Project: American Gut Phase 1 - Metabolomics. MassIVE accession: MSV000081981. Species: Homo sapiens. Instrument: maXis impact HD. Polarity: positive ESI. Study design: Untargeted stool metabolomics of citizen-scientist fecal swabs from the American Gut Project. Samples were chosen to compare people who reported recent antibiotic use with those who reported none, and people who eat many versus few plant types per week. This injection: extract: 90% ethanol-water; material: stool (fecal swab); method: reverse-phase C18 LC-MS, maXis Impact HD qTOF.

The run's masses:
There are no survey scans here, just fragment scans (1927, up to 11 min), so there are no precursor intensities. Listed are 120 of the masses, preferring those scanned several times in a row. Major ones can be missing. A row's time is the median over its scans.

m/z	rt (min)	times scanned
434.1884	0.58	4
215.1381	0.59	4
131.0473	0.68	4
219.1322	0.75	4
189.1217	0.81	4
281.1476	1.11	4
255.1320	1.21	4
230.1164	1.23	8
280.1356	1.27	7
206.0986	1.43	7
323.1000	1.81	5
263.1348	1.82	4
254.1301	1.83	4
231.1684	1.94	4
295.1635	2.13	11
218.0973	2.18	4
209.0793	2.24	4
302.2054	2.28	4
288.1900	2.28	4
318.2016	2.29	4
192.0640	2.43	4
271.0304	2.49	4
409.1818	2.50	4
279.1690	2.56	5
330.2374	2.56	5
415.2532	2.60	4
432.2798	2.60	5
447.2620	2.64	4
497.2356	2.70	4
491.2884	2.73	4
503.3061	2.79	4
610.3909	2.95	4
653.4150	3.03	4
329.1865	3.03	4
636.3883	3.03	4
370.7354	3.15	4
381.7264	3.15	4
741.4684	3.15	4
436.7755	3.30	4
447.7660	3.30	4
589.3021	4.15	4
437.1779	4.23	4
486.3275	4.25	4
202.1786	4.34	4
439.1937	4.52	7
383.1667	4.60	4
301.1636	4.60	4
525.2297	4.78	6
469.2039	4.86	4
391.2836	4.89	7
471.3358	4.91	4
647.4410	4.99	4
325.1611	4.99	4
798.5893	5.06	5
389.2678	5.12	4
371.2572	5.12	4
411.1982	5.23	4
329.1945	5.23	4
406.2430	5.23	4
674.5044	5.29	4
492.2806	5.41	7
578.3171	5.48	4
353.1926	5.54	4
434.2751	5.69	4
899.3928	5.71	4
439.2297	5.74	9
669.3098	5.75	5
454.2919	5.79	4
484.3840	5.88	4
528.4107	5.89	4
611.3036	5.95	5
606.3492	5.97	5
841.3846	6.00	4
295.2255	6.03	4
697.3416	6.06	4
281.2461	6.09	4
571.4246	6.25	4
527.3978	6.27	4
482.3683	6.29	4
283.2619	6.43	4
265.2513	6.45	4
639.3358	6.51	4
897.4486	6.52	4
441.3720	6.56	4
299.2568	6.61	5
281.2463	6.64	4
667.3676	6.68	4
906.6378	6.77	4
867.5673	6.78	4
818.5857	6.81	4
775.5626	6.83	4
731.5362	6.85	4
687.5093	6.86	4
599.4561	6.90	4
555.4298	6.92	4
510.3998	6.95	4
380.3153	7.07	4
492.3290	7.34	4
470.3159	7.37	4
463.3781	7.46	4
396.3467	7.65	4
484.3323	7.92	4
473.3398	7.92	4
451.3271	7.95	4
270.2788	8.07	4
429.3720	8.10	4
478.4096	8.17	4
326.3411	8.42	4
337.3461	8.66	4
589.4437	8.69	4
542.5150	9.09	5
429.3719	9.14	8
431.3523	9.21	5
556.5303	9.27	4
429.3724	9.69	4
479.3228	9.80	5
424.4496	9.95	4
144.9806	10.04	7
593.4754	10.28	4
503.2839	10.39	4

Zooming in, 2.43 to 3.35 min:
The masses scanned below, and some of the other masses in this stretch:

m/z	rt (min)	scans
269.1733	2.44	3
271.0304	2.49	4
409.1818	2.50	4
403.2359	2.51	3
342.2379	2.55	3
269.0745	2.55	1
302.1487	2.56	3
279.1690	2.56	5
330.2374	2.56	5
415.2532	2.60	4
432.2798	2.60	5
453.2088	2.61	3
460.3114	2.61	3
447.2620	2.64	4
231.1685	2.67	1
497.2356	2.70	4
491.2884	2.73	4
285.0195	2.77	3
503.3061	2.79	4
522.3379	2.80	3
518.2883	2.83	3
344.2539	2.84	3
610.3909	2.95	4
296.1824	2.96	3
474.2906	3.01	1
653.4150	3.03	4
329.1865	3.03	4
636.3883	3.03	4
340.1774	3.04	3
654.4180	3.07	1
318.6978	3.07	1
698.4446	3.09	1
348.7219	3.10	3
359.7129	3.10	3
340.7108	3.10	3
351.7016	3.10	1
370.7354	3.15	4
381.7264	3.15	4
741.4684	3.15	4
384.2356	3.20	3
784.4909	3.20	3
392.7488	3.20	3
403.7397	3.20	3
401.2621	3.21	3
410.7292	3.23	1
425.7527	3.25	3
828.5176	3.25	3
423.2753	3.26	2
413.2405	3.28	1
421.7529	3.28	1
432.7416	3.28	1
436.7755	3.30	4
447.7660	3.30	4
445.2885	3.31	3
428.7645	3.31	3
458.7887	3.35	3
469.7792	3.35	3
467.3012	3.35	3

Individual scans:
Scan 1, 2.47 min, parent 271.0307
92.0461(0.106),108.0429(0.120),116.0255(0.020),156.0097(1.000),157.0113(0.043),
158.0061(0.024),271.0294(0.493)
Neutral formula C9H10N4O2S2 ([M+H]+); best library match sulfamethizole, SMILES Cc1nnc(NS(=O)(=O)c2ccc(N)cc2)s1. Belongs to Benzenoids > Benzene and substituted derivatives.
Fragment ions: 271.0294 C9H11N4O2S2+ (precursor); 156.0097 C6H6NO2S+ (piece *S(=O)(=O)c1ccc(N)cc1); 108.0429 C6H6NO+

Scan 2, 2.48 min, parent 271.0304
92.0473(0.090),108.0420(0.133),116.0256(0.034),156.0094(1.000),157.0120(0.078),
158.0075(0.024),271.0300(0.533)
[M+H]+, C9H10N4O2S2, Cc1nnc(NS(=O)(=O)c2ccc(N)cc2)s1, sulfamethizole [level 2].
Fragment ions: 271.0300 C9H11N4O2S2+ (precursor); 158.0075 C6H8NS2+; 156.0094 C6H6NO2S+ (piece *S(=O)(=O)c1ccc(N)cc1); 108.0420 C4H4N4+•

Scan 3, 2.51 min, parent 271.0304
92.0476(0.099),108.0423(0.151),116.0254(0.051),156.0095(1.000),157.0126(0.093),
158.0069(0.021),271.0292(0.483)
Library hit: sulfamethizole; C9H10N4O2S2; [M+H]+; Cc1nnc(NS(=O)(=O)c2ccc(N)cc2)s1.
Fragment ions: 271.0292 C9H11N4O2S2+ (precursor); 158.0069 C6H8NS2+; 156.0095 C6H6NO2S+ (piece *S(=O)(=O)c1ccc(N)cc1); 108.0423 C4H4N4+•

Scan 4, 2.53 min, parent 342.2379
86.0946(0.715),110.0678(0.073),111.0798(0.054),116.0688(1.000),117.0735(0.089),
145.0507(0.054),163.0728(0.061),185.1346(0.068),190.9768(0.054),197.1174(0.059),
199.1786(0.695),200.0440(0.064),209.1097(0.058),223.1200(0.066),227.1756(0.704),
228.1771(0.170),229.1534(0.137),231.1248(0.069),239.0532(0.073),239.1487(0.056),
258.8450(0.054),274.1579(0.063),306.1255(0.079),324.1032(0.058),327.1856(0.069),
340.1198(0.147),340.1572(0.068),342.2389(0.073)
C17H32N3O4+; most likely C17H31N3O4 as [M+H]+. No structure assigned. A better scan would help confirm this. Estimated probability 0.76.
Fragment ions: 342.2389 C17H32N3O4+ (precursor); 229.1534 C11H21N2O3+; 199.1786 C11H23N2O+; 116.0688 C5H10NO2+; 111.0798 C7H11O+
Structure candidates for C17H31N3O4 [M+H]+, most likely first: 0.15 Leu-Ile-Pro, CCC(C)C(NC(=O)C(N)CC(C)C)C(=O)N1CCCC1C(=O)O; 0.13 Leu-Leu-Pro, CC(C)CC(N)C(=O)NC(CC(C)C)C(=O)N1CCCC1C(=O)O; 0.12 Ile-Leu-Pro, CCC(C)C(N)C(=O)NC(CC(C)C)C(=O)N1CCCC1C(=O)O; 0.11 Ile-Ile-Pro, CCC(C)C(N)C(=O)NC(C(=O)N1CCCC1C(=O)O)C(C)CC; 0.49 other

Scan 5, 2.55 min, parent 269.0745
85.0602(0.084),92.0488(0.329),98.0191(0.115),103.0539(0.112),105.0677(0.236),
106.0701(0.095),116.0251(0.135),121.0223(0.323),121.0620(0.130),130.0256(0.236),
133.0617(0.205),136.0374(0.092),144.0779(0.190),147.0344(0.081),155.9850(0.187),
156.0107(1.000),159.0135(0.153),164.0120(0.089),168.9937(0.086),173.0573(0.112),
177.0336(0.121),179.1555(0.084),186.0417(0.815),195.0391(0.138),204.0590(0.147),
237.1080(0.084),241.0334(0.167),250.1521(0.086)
By mass alone: 103.0539 C8H7+, 92.0488 C6H6N+. No confident formula. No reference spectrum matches.

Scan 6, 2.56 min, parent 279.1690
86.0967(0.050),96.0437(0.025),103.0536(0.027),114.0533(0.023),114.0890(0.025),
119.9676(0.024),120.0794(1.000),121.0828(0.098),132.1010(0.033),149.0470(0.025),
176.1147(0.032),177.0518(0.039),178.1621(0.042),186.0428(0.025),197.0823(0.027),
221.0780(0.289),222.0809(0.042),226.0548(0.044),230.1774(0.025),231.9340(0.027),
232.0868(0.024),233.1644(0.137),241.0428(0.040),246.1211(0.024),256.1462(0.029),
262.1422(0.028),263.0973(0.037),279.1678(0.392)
C15H23N2O3+; most likely C15H22N2O3 as [M+H]+. No structure assigned. Estimated probability 0.94. Likely class: Carboxylic acids and derivatives.
Fragment ions: 279.1678 C15H23N2O3+ (precursor); 120.0794 C8H10N+

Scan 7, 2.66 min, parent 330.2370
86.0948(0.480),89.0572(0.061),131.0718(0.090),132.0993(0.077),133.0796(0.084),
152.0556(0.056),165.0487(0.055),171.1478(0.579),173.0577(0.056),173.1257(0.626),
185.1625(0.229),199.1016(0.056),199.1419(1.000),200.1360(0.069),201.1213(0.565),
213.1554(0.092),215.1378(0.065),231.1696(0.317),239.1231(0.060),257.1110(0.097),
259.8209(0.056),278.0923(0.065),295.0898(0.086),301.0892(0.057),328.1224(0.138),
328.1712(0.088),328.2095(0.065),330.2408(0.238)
Ion formula probably C16H32N3O4+. A better scan would help confirm this. Estimated probability 0.69.
Fragment ions: 231.1696 C11H23N2O3+ (C5H9NO lost); 215.1378 C10H19N2O3+; 201.1213 C9H17N2O3+; 199.1419 C10H19N2O2+; 185.1625 C10H21N2O+; 173.0577 C11H9O2+; 171.1478 C9H19N2O+; 86.0948 C5H12N+
Structure candidates for C16H31N3O4 [M+H]+, most likely first: 0.13 Leu-Val-Val, CC(C)CC(N)C(=O)NC(C(=O)NC(C(=O)O)C(C)C)C(C)C; 0.07 Ile-Val-Val, CCC(C)C(N)C(=O)NC(C(=O)NC(C(=O)O)C(C)C)C(C)C; 0.06 Val-Leu-Val, CC(C)CC(NC(=O)C(N)C(C)C)C(=O)NC(C(=O)O)C(C)C; 0.05 Val-Ile-Val, CCC(C)C(NC(=O)C(N)C(C)C)C(=O)NC(C(=O)O)C(C)C; 0.69 other

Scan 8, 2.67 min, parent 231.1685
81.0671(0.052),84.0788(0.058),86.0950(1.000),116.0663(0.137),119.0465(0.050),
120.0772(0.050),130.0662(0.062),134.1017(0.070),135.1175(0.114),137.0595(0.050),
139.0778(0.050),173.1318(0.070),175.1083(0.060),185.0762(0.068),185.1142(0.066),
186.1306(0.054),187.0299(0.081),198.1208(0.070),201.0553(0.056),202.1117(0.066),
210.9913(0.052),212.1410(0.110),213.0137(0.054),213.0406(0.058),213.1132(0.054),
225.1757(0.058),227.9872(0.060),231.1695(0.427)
By mass alone: 86.0950 C5H12N+. Often a marker: 86.0950 (leucine or isoleucine immonium); isomers are possible. No confident formula. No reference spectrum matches.

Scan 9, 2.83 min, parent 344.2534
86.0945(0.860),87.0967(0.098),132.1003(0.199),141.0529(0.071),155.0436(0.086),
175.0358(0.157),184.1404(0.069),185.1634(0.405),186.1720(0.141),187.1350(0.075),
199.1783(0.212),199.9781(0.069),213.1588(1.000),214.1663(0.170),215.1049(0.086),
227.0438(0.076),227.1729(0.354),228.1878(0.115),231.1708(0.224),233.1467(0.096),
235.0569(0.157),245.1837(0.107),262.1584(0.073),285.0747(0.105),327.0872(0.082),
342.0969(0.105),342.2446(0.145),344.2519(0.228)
Composition C17H34N3O4+; not identified further. A better scan would help confirm this. Estimated probability 0.91.
Fragment ions: 344.2519 C17H34N3O4+ (precursor); 245.1837 C12H25N2O3+ (C5H9NO lost); 233.1467 C10H21N2O4+; 227.1729 C12H23N2O2+; 213.1588 C11H21N2O2+; 199.1783 C11H23N2O+; 185.1634 C10H21N2O+; 155.0436 C6H7N2O3+; 141.0529 C7H9O3+; 132.1003 C6H14NO2+
Structure candidates for C17H33N3O4 [M+H]+, most likely first: 0.12 Ile-Val-Ile, CCC(C)C(N)C(=O)NC(C(=O)NC(C(=O)O)C(C)CC)C(C)C; 0.06 Val-Ile-Leu, CCC(C)C(NC(=O)C(N)C(C)C)C(=O)NC(CC(C)C)C(=O)O; 0.04 Val-Ile-Ile, CCC(C)C(NC(=O)C(NC(=O)C(N)C(C)C)C(C)CC)C(=O)O; 0.04 Ile-Val-Leu, CCC(C)C(N)C(=O)NC(C(=O)NC(CC(C)C)C(=O)O)C(C)C; 0.74 other

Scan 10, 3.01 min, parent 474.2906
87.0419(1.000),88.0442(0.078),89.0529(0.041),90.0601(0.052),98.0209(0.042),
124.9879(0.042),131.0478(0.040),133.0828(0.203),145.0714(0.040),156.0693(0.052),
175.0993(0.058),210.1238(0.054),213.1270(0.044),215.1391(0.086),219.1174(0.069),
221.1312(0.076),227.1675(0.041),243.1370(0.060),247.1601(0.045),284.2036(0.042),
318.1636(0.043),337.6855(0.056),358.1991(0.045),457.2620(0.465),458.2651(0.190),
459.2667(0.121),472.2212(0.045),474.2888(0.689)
Composition C20H44NO11+; not identified further. A better scan would help confirm this. Much of the strong signal is not assigned to this ion.

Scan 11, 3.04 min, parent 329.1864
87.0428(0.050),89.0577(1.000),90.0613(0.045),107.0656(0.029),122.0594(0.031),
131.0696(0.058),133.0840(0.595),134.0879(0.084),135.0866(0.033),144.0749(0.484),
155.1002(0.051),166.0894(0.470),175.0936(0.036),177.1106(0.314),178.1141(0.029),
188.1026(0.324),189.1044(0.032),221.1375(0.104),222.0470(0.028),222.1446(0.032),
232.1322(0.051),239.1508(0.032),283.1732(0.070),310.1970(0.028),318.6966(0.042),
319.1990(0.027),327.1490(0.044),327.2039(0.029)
By mass alone: 131.0696 C6H11O3+, 87.0428 C4H7O2+. No confident formula. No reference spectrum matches.

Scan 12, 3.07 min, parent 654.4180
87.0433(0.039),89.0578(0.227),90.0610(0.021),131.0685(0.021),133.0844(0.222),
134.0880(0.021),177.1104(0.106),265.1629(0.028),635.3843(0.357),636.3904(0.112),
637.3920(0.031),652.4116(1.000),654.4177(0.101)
Tentatively HO-PEG14-OH, OCCOCCOCCOCCOCCOCCOCCOCCOCCOCCOCCOCCOCCOCCO (C28H58O15, [M+NH4]+). What was isolated is the M+2 isotope of that ion. Estimated probability 0.61.

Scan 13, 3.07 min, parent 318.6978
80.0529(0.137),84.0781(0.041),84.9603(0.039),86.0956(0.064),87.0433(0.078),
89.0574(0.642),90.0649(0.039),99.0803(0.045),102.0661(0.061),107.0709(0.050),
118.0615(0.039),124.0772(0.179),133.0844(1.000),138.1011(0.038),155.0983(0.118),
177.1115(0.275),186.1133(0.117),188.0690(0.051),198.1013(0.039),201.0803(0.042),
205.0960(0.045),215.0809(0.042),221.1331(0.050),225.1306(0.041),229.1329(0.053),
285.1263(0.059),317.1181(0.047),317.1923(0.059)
By mass alone: 87.0433 C4H7O2+, 86.0956 C5H12N+. No confident formula. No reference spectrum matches.

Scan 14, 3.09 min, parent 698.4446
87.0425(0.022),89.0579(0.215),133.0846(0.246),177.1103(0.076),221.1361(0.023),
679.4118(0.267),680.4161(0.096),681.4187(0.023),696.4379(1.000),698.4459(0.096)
Likely HO-PEG15-OH, OCCOCCOCCOCCOCCOCCOCCOCCOCCOCCOCCOCCOCCOCCOCCO (C30H62O16, [M+NH4]+). What was isolated is the M+2 isotope of that ion. Estimated probability 0.74.

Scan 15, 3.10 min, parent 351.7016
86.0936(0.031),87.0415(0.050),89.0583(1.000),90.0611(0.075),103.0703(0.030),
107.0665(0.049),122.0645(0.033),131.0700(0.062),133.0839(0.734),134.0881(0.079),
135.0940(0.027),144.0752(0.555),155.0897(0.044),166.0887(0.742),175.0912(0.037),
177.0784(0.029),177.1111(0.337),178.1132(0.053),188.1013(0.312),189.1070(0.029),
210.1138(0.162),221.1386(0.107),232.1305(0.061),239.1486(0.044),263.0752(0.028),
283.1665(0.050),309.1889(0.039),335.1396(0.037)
By mass alone: 144.0752 C5H10N3O2+, 131.0700 C6H11O3+, 89.0583 C4H9O2+. Often a marker: 89.0583 (polyethylene glycol unit); isomers are possible. No confident formula. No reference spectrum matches.

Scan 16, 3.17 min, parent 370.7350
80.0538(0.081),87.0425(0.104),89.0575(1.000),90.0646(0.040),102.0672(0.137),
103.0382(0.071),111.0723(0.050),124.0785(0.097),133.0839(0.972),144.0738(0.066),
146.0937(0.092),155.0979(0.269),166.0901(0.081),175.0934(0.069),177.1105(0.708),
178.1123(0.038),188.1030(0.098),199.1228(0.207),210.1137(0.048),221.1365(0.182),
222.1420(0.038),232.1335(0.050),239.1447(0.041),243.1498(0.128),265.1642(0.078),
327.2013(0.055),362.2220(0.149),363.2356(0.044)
By mass alone: 103.0382 C4H7O3+, 87.0425 C4H7O2+. No confident formula. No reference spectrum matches.

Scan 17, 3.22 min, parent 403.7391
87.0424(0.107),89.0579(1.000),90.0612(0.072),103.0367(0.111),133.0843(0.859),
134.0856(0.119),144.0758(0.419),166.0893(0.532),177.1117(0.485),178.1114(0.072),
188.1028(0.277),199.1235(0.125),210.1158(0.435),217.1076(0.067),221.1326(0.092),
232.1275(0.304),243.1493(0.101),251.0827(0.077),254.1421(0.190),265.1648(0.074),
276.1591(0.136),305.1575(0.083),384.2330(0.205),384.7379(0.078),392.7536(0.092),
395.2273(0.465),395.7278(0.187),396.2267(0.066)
By mass alone: 89.0579 C4H9O2+, 87.0424 C4H7O2+. Often a marker: 89.0579 (polyethylene glycol unit); isomers are possible. No confident formula. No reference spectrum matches.

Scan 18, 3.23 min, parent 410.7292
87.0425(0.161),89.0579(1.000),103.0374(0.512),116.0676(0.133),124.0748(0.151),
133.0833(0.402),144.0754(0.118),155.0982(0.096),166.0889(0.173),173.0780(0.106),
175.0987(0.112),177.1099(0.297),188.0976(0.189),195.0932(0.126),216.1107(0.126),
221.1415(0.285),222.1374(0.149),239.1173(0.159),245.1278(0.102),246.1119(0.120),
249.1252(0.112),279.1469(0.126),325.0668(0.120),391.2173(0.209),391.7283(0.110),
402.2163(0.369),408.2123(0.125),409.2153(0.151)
By mass alone: 124.0748 C7H10NO+, 103.0374 C4H7O3+, 89.0579 C4H9O2+, 87.0425 C4H7O2+. Often a marker: 89.0579 (polyethylene glycol unit); isomers are possible. No confident formula. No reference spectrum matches.

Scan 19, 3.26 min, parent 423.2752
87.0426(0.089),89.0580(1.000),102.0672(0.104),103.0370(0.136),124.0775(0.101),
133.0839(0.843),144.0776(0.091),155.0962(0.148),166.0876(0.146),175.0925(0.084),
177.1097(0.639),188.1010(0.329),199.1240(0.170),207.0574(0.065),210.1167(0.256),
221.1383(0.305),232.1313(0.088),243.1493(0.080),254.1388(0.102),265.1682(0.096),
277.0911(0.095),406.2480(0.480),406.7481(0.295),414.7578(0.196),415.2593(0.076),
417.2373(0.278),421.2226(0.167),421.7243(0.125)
By mass alone: 89.0580 C4H9O2+, 87.0426 C4H7O2+. Often a marker: 89.0580 (polyethylene glycol unit); isomers are possible. No confident formula. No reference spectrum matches.

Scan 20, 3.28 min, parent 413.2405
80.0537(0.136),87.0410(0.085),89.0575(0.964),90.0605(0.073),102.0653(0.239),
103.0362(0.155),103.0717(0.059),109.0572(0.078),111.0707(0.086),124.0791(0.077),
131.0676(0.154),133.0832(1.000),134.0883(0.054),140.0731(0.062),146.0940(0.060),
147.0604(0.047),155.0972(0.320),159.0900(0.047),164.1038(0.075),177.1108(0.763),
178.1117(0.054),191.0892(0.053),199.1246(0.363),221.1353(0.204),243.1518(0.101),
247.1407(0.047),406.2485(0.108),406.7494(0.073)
Likely magnesium adduct ion: MgC15H39N3O6S+. Estimated probability 0.61.

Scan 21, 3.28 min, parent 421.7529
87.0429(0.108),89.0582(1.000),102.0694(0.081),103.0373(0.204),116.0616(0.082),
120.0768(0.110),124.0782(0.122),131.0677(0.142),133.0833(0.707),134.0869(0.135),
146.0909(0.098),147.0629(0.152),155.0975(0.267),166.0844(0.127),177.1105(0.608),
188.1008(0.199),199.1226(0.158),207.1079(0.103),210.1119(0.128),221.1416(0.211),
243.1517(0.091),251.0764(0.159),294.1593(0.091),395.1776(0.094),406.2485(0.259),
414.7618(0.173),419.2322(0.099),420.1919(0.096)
By mass alone: 146.0909 C5H12N3O2+, 103.0373 C4H7O3+, 89.0582 C4H9O2+, 87.0429 C4H7O2+. Often a marker: 89.0582 (polyethylene glycol unit); isomers are possible. No confident formula. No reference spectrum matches.

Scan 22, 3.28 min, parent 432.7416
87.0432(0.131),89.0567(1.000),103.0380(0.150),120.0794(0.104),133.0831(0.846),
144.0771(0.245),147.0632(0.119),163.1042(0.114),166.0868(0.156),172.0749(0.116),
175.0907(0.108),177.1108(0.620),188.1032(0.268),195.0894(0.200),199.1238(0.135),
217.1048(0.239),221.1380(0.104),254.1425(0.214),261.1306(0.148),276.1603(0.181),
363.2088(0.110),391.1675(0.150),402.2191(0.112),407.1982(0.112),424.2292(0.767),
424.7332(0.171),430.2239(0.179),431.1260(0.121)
By mass alone: 120.0794 C8H10N+, 103.0380 C4H7O3+, 87.0432 C4H7O2+. No confident formula. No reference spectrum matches.

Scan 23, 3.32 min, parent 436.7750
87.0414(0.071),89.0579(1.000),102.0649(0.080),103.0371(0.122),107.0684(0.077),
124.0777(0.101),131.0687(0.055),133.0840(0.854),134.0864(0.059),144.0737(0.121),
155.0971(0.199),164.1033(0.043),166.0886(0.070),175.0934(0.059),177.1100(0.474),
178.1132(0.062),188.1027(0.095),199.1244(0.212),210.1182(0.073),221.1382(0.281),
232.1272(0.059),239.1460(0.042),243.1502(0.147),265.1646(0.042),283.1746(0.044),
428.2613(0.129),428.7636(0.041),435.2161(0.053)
By mass alone: 107.0684 C4H11O3+, 103.0371 C4H7O3+, 102.0649 C3H8N3O+. No confident formula. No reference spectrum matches.

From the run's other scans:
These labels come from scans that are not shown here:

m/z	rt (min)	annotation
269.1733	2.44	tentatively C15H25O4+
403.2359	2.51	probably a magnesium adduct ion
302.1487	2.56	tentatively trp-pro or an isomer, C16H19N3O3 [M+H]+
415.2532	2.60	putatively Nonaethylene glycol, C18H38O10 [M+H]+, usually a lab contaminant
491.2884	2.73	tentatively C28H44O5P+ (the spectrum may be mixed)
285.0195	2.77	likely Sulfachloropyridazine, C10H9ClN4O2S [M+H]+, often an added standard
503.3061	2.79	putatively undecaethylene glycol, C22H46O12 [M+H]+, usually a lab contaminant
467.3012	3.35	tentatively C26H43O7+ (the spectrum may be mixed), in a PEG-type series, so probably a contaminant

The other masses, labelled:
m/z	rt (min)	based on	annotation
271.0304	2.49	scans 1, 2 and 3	putatively sulfamethizole, C9H10N4O2S2 [M+H]+, often an added standard
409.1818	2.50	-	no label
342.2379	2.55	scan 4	probably C17H31N3O4 [M+H]+
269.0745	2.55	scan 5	no label
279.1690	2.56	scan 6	probably C15H22N2O3 [M+H]+
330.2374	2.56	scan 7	tentatively C16H32N3O4+
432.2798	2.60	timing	probably [M+NH4]+ of the molecule that gives 415.2532 (putatively Nonaethylene glycol), usually a lab contaminant
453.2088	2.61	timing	probably [M+K]+ of the molecule that gives 415.2532 (putatively Nonaethylene glycol), usually a lab contaminant
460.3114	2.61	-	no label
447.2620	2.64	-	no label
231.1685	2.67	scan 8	no label
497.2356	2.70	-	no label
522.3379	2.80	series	probably a PEG-type polymer or detergent, in a series 44.026 Da apart in neutral mass
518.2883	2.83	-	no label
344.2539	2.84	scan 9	probably C17H34N3O4+
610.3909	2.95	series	probably a PEG-type polymer or detergent, in a series 44.026 Da apart in neutral mass
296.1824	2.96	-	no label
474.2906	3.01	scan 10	probably C20H44NO11+ (the spectrum may be mixed)
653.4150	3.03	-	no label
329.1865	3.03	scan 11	no label
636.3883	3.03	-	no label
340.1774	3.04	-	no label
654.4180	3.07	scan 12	perhaps an isotope peak of C28H62NO15+, in a PEG-type series, so probably a contaminant
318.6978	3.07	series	probably a PEG-type polymer or detergent, in a series 44.026 Da apart in neutral mass
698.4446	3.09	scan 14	perhaps an isotope peak of C30H66NO16+, in a PEG-type series, so probably a contaminant
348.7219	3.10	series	probably a PEG-type polymer or detergent, in a series 44.026 Da apart in neutral mass
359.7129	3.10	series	probably a PEG-type polymer or detergent, in a series 44.026 Da apart in neutral mass
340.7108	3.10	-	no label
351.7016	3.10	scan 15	no label
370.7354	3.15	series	probably a PEG-type polymer or detergent, in a series 44.026 Da apart in neutral mass
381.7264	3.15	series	probably a PEG-type polymer or detergent, in a series 44.026 Da apart in neutral mass
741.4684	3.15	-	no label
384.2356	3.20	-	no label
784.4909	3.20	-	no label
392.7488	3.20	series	probably a PEG-type polymer or detergent, in a series 44.026 Da apart in neutral mass
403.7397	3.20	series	probably a PEG-type polymer or detergent, in a series 44.026 Da apart in neutral mass
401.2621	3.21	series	probably a PEG-type polymer or detergent, in a series 44.026 Da apart in neutral mass
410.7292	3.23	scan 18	no label
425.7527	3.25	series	probably a PEG-type polymer or detergent, in a series 44.026 Da apart in neutral mass
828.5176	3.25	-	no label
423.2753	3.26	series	probably a PEG-type polymer or detergent, in a series 44.026 Da apart in neutral mass
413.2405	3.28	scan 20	probably a magnesium adduct ion
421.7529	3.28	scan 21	no label
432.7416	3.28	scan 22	no label
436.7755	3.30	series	probably a PEG-type polymer or detergent, in a series 44.026 Da apart in neutral mass
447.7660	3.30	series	probably a PEG-type polymer or detergent, in a series 44.026 Da apart in neutral mass
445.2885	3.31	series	probably a PEG-type polymer or detergent, in a series 44.026 Da apart in neutral mass
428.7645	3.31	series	probably a PEG-type polymer or detergent, in a series 44.026 Da apart in neutral mass
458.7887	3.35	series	probably a PEG-type polymer or detergent, in a series 44.026 Da apart in neutral mass
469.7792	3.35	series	probably a PEG-type polymer or detergent, in a series 44.026 Da apart in neutral mass

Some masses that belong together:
- At 2.60 min, 3 masses probably come from one molecule, putatively Nonaethylene glycol (C18H38O10), usually a lab contaminant: 415.2532 [M+H]+, 432.2798 [M+NH4]+ and 453.2088 [M+K]+.